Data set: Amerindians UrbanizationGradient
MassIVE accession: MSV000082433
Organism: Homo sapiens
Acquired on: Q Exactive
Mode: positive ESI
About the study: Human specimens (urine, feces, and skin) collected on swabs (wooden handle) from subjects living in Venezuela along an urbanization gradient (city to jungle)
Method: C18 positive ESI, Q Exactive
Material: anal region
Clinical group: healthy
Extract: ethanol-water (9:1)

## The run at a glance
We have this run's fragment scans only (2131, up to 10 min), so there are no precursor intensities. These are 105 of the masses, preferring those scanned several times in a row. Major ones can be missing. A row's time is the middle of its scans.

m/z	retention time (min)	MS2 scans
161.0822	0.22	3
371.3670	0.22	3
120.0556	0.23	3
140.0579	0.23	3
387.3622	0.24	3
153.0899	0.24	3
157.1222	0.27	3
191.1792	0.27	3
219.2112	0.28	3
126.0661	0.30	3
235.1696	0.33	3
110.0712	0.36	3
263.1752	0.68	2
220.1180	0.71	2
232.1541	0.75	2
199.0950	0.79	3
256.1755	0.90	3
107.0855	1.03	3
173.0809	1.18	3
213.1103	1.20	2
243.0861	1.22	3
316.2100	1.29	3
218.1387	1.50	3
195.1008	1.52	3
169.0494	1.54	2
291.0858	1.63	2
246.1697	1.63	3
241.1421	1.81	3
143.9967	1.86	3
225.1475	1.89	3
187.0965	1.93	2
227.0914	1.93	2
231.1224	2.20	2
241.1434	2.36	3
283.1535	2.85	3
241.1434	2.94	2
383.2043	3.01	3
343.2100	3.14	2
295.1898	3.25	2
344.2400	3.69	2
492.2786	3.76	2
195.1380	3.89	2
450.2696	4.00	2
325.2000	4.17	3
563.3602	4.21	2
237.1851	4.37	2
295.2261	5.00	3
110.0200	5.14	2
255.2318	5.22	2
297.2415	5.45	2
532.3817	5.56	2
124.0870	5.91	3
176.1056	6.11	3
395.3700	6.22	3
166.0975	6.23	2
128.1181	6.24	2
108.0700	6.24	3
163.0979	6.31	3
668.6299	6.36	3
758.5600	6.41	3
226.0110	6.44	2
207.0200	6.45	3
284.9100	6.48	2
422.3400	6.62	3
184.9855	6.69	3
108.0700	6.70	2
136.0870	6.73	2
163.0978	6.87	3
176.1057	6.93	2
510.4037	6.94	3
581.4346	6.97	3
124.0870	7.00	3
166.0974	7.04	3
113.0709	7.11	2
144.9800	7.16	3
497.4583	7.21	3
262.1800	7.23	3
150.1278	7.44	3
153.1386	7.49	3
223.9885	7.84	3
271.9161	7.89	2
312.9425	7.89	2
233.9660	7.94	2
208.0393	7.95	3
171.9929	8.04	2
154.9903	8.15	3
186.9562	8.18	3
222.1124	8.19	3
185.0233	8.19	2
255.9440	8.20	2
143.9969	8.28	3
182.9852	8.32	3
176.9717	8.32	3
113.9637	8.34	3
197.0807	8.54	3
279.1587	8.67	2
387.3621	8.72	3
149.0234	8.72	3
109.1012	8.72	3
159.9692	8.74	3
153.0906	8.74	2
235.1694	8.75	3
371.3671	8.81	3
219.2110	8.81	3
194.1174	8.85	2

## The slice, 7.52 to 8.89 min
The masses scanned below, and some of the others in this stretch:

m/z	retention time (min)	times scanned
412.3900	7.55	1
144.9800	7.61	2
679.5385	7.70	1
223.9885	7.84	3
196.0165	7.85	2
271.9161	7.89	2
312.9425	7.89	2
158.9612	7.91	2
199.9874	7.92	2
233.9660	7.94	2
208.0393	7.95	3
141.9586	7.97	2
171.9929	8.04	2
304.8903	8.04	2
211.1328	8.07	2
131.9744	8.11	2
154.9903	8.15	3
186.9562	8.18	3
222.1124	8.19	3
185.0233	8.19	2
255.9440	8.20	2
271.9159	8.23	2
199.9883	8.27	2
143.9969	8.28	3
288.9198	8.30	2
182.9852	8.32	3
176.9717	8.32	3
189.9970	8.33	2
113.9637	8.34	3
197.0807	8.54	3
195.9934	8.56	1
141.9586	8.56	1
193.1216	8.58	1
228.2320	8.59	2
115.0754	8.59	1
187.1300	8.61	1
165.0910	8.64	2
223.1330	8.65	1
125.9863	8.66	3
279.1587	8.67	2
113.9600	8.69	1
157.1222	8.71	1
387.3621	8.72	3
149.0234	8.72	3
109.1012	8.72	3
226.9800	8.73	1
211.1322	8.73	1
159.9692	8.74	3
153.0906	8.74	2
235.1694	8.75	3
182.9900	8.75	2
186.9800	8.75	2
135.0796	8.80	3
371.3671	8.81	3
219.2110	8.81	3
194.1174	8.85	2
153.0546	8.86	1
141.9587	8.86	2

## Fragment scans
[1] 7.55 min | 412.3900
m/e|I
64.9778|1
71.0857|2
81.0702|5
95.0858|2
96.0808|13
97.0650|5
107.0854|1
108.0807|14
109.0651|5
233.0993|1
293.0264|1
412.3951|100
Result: Ranked ion formulas (unconfirmed): C24H50N3O2+ 0.78. The first would be C24H49N3O2 as [M+H]+. Assuming C24H50N3O2+: peaks explained: 109.0651 C7H9O+, 108.0807 C7H10N+, 107.0854 C8H11+, 97.0650 C6H9O+, 96.0808 C6H10N+, 95.0858 C7H11+, 81.0702 C6H9+, 71.0857 C5H11+.

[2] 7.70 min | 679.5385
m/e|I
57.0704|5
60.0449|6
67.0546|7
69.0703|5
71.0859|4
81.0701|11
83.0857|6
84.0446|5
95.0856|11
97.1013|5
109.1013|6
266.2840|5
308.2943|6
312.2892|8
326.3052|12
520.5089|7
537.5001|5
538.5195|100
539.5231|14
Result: Lipid PE-Cer 34:0;O3 (C36H75N2O7P, [M+H]+); chains and positions are not fixed. (p = 0.91).
Peak assignments: 538.5195: C34H68NO3+; 537.5001: C33H65N2O3+; 520.5089: C34H66NO2+; 326.3052: C20H40NO2+; 312.2892: C19H38NO2+; 308.2943: C20H38NO+; 266.2840: C18H36N+; 109.1013: C8H13+; 97.1013: C7H13+; 95.0856: C7H11+; 84.0446: C4H6NO+; 83.0857: C6H11+; 81.0701: C6H9+; 71.0859: C5H11+; 69.0703: C5H9+; 67.0546: C5H7+; 60.0449: C2H6NO+; 57.0704: C4H9+

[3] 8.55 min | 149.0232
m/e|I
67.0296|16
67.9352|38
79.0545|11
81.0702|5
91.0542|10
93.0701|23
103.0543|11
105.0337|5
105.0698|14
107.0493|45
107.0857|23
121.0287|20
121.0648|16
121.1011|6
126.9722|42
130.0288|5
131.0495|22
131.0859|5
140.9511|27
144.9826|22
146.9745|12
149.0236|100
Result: Ion formula C8H5O3+; adduct and structure open. This scan alone may not settle the call. Some main peaks are unassigned, so the spectrum may be mixed.

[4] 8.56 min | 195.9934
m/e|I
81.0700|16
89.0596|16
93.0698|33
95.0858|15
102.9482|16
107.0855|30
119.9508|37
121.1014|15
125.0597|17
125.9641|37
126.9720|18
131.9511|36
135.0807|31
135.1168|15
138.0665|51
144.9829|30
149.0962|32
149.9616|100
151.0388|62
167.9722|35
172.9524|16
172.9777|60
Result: Reads as inorganic or metal-containing ion. This scan alone may not settle the call. (p = 0.78)

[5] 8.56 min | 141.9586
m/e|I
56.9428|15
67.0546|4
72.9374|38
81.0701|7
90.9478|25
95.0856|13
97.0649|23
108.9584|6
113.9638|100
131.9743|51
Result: Reads as inorganic or metal-containing ion. (p = 0.80)

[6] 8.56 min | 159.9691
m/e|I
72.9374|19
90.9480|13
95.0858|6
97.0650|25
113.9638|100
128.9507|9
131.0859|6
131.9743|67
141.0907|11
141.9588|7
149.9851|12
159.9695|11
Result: Reads as inorganic or metal-containing ion. (p = 0.80)

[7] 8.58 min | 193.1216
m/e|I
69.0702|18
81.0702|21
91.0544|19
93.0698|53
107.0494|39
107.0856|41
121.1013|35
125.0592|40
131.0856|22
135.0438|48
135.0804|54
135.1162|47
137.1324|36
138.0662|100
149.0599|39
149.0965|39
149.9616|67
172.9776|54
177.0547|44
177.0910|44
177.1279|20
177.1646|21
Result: Ion formula C12H17O2+; adduct and structure open. (p = 0.91).
Peak assignments: 177.0910: C11H13O2+ (loss of CH4); 149.0965: C10H13O+ (loss of C2H4O); 149.0599: C9H9O2+ (loss of C3H8); 137.1324: C10H17+ (loss of C2O2); 135.1162: C10H15+ (loss of C2H2O2); 135.0804: C9H11O+ (loss of C3H6O); 135.0438: C8H7O2+ (loss of C4H10); 131.0856: C10H11+ (loss of C2H6O2); 125.0592: C7H9O2+ (loss of C5H8); 107.0856: C8H11+ (loss of C4H6O2); 107.0494: C7H7O+ (loss of C5H10O); 93.0698: C7H9+; 91.0544: C7H7+; 81.0702: C6H9+; 69.0702: C5H9+

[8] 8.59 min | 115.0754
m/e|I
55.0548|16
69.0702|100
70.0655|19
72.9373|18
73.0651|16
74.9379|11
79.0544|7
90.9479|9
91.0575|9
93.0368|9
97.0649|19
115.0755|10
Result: Mass differences fit H2O to 97.0649, C2H2O to 73.0651, CH2O2 to 69.0702, C2H4O2 to 55.0548. By mass alone: 97.0649 C6H9O+, 73.0651 C4H9O+, 70.0655 C4H8N+, 69.0702 C5H9+, 55.0548 C4H7+. Often a marker: 70.0655 (proline immonium); isomers are possible.

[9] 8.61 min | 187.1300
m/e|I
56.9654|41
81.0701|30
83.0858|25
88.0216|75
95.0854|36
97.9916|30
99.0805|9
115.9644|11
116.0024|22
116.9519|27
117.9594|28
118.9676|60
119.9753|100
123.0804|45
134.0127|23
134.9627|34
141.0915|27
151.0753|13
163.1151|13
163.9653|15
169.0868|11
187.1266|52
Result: Not annotated.

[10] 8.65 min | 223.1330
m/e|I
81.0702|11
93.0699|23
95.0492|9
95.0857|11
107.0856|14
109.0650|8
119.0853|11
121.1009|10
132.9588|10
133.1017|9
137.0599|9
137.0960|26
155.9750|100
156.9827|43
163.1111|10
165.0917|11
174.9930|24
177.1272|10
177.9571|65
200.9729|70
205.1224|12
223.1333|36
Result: Ion formula C13H19O3+; adduct and structure open. This scan alone may not settle the call. Some main peaks are unassigned, so the spectrum may be mixed.

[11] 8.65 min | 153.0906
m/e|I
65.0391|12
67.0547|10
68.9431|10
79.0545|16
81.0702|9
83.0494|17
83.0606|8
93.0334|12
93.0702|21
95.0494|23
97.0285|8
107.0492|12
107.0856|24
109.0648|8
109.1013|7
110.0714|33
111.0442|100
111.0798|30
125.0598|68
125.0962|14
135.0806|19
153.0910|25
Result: Best ion formula, uncertain: C9H13O2+. (p = 0.78).
Peak assignments: 153.0910: C9H13O2+ precursor; 135.0806: C9H11O+ (loss of H2O); 125.0598: C7H9O2+ (loss of C2H4); 111.0798: C7H11O+ (loss of C2H2O); 111.0442: C6H7O2+ (loss of C3H6); 109.1013: C8H13+ (loss of CO2); 109.0648: C7H9O+ (loss of C2H4O); 107.0856: C8H11+ (loss of CH2O2); 107.0492: C7H7O+ (loss of C2H6O); 97.0285: C5H5O2+ (loss of C4H8); 95.0494: C6H7O+ (loss of C3H6O); 93.0702: C7H9+ (loss of C2H4O2); 93.0334: C6H5O+ (loss of C3H8O); 83.0494: C5H7O+ (loss of C4H6O); 81.0702: C6H9+ (loss of C3H4O2); 79.0545: C6H7+ (loss of C3H6O2); 67.0547: C5H7+ (loss of C4H6O2); 65.0391: C5H5+ (loss of C4H8O2)

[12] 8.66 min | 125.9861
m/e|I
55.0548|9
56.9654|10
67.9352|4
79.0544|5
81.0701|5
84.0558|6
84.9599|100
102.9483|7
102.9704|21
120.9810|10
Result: Probably not a sample metabolite as such: calcium adduct ion, CaC3H4NO2+. (p = 0.65)

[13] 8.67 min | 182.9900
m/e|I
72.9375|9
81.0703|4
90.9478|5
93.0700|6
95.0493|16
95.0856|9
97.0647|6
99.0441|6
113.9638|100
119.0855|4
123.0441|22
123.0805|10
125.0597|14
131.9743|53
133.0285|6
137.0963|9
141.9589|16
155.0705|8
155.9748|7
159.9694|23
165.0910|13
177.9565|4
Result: Reads as inorganic or metal-containing ion. This scan alone may not settle the call. (p = 0.78)

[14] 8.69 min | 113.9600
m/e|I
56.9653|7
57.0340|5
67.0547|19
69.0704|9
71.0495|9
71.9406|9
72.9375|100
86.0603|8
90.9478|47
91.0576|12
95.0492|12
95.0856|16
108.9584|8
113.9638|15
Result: Reads as inorganic or metal-containing ion. This scan alone may not settle the call. (p = 0.75)

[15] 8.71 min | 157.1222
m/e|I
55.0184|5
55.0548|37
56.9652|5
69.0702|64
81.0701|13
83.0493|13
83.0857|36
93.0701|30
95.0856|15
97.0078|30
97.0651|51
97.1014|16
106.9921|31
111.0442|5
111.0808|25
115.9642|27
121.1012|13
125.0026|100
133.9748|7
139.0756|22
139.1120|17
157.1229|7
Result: C9H17O2+; most likely C9H16O2 as [M+H]+. No structure assigned. (p = 0.94).
Peak assignments: 157.1229: C9H17O2+ precursor; 139.1120: C9H15O+ (loss of H2O); 111.0808: C7H11O+ (loss of C2H6O); 97.1014: C7H13+ (loss of C2H4O2); 97.0651: C6H9O+ (loss of C3H8O); 95.0856: C7H11+ (loss of C2H6O2); 93.0701: C7H9+; 83.0857: C6H11+ (loss of C3H6O2); 83.0493: C5H7O+ (loss of C4H10O); 81.0701: C6H9+ (loss of C3H8O2); 69.0702: C5H9+ (loss of C4H8O2); 55.0548: C4H7+; 55.0184: C3H3O+

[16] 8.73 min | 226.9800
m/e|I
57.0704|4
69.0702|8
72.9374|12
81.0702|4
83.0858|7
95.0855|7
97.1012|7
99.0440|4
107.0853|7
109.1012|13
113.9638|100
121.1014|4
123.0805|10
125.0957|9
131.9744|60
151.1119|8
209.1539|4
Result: Probably not a sample metabolite as such: iron adduct ion, FeC8H10NOCl+. (p = 0.67)

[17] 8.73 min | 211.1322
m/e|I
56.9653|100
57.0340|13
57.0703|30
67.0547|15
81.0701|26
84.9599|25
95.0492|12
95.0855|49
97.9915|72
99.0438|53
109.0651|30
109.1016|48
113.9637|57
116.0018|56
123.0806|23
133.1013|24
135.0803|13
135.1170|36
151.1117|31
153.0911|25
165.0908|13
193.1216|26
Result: Best ion formula, uncertain: C12H19O3+. (p = 0.83).
Peak assignments: 193.1216: C12H17O2+ (loss of H2O); 165.0908: C10H13O2+ (loss of C2H6O); 153.0911: C9H13O2+ (loss of C3H6O); 151.1117: C10H15O+ (loss of C2H4O2); 135.1170: C10H15+ (loss of C2H4O3); 135.0803: C9H11O+ (loss of C3H8O2); 109.1016: C8H13+; 109.0651: C7H9O+; 99.0438: C5H7O2+; 95.0855: C7H11+; 95.0492: C6H7O+; 81.0701: C6H9+; 67.0547: C5H7+; 57.0703: C4H9+; 57.0340: C3H5O+

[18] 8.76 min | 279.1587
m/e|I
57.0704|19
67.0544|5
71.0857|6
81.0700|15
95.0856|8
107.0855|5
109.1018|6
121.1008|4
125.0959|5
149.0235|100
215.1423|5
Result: C16H23O4+; most likely C16H22O4 as [M+H]+. No structure assigned. (p = 0.97).
Peak assignments: 215.1423: C15H19O+ (loss of CH2O2 + H2O); 149.0235: C8H5O3+; 109.1018: C8H13+; 107.0855: C8H11+; 95.0856: C7H11+; 81.0700: C6H9+; 71.0857: C5H11+; 67.0544: C5H7+; 57.0704: C4H9+

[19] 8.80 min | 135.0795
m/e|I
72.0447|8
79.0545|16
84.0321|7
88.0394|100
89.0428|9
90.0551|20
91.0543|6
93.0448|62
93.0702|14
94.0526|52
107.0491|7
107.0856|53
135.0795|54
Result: Mass differences fit CO to 107.0856, C2H2O to 93.0702. By mass alone: 107.0856 C8H11+, 93.0702 C7H9+, 93.0448 C5H5N2+, 91.0543 C7H7+, 79.0545 C6H7+.

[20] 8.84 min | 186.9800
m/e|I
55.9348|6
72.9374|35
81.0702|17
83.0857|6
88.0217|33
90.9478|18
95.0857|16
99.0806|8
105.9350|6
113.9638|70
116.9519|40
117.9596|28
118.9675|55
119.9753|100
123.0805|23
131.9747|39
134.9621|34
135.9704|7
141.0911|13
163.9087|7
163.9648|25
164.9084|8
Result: Reads as inorganic or metal-containing ion. (p = 0.80)

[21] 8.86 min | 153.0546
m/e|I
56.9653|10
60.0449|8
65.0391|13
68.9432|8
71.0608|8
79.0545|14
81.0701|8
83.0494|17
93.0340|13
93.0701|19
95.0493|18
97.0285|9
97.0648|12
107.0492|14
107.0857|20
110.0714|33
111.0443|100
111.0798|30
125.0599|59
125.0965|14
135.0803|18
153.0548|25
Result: C8H9O3+; most likely C8H8O3 as [M+H]+. No structure assigned. (p = 0.76).
Chance of each structure for C8H8O3 [M+H]+: Vanillin, COc1cc(C=O)ccc1O: 15%; Ortho-Vanillin, COc1cccc(C=O)c1O: 3%; something else: 82%
Peak assignments: 153.0548: C8H9O3+ precursor; 125.0599: C7H9O2+ (loss of CO); 111.0443: C6H7O2+ (loss of C2H2O); 107.0492: C7H7O+ (loss of CH2O2); 97.0648: C6H9O+ (loss of C2O2); 97.0285: C5H5O2+ (loss of C3H4O); 95.0493: C6H7O+ (loss of C2H2O2); 93.0340: C6H5O+ (loss of C2H4O2); 83.0494: C5H7O+ (loss of C3H2O2); 81.0701: C6H9+ (loss of C2O3); 79.0545: C6H7+ (loss of C2H2O3); 65.0391: C5H5+ (loss of C3H4O3)

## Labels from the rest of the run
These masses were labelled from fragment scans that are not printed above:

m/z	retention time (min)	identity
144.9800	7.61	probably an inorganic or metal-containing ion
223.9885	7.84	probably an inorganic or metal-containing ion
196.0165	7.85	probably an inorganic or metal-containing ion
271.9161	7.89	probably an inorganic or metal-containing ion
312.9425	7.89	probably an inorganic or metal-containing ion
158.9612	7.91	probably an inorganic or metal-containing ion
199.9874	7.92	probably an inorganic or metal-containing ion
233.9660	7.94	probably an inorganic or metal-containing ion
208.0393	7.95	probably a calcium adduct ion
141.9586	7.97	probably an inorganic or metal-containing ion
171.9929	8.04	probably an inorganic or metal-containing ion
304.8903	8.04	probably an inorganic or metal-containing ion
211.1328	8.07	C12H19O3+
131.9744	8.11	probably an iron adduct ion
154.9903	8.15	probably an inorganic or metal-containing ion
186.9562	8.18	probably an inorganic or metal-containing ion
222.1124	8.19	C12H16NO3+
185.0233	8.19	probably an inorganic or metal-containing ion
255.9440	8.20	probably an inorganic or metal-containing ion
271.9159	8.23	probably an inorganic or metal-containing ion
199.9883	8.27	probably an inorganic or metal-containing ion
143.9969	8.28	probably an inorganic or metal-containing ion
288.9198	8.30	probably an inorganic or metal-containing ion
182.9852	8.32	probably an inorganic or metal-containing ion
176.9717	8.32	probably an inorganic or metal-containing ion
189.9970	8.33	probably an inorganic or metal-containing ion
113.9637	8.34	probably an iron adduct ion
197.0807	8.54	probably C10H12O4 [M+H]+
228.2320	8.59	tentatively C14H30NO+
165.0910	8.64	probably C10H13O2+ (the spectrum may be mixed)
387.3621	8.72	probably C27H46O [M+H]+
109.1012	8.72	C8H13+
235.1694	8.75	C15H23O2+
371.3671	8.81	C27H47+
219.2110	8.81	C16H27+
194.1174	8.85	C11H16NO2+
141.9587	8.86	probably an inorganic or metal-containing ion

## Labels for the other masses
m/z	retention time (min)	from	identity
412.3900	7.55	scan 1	unknown
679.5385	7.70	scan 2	PE-Cer 34:0;O3, C36H75N2O7P [M+H]+
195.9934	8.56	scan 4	probably an inorganic or metal-containing ion
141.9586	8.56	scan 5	probably an inorganic or metal-containing ion
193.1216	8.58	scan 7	C12H17O2+
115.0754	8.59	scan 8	unknown
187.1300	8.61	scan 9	unknown
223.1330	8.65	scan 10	probably C13H19O3+ (the spectrum may be mixed)
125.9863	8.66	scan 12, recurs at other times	probably a calcium adduct ion (perhaps background, or a peak's tail)
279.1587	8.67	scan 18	probably C16H22O4 [M+H]+
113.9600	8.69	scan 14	probably an inorganic or metal-containing ion
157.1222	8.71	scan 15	probably C9H16O2 [M+H]+
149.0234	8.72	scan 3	probably C8H5O3+ (the spectrum may be mixed)
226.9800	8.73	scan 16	probably an iron adduct ion
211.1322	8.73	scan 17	tentatively C12H19O3+
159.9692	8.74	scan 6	probably an inorganic or metal-containing ion
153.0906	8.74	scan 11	tentatively C9H13O2+
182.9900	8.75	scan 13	probably an inorganic or metal-containing ion
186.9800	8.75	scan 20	probably an inorganic or metal-containing ion
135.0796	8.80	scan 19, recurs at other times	unknown (perhaps background, or a peak's tail)
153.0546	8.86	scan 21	probably C8H8O3 [M+H]+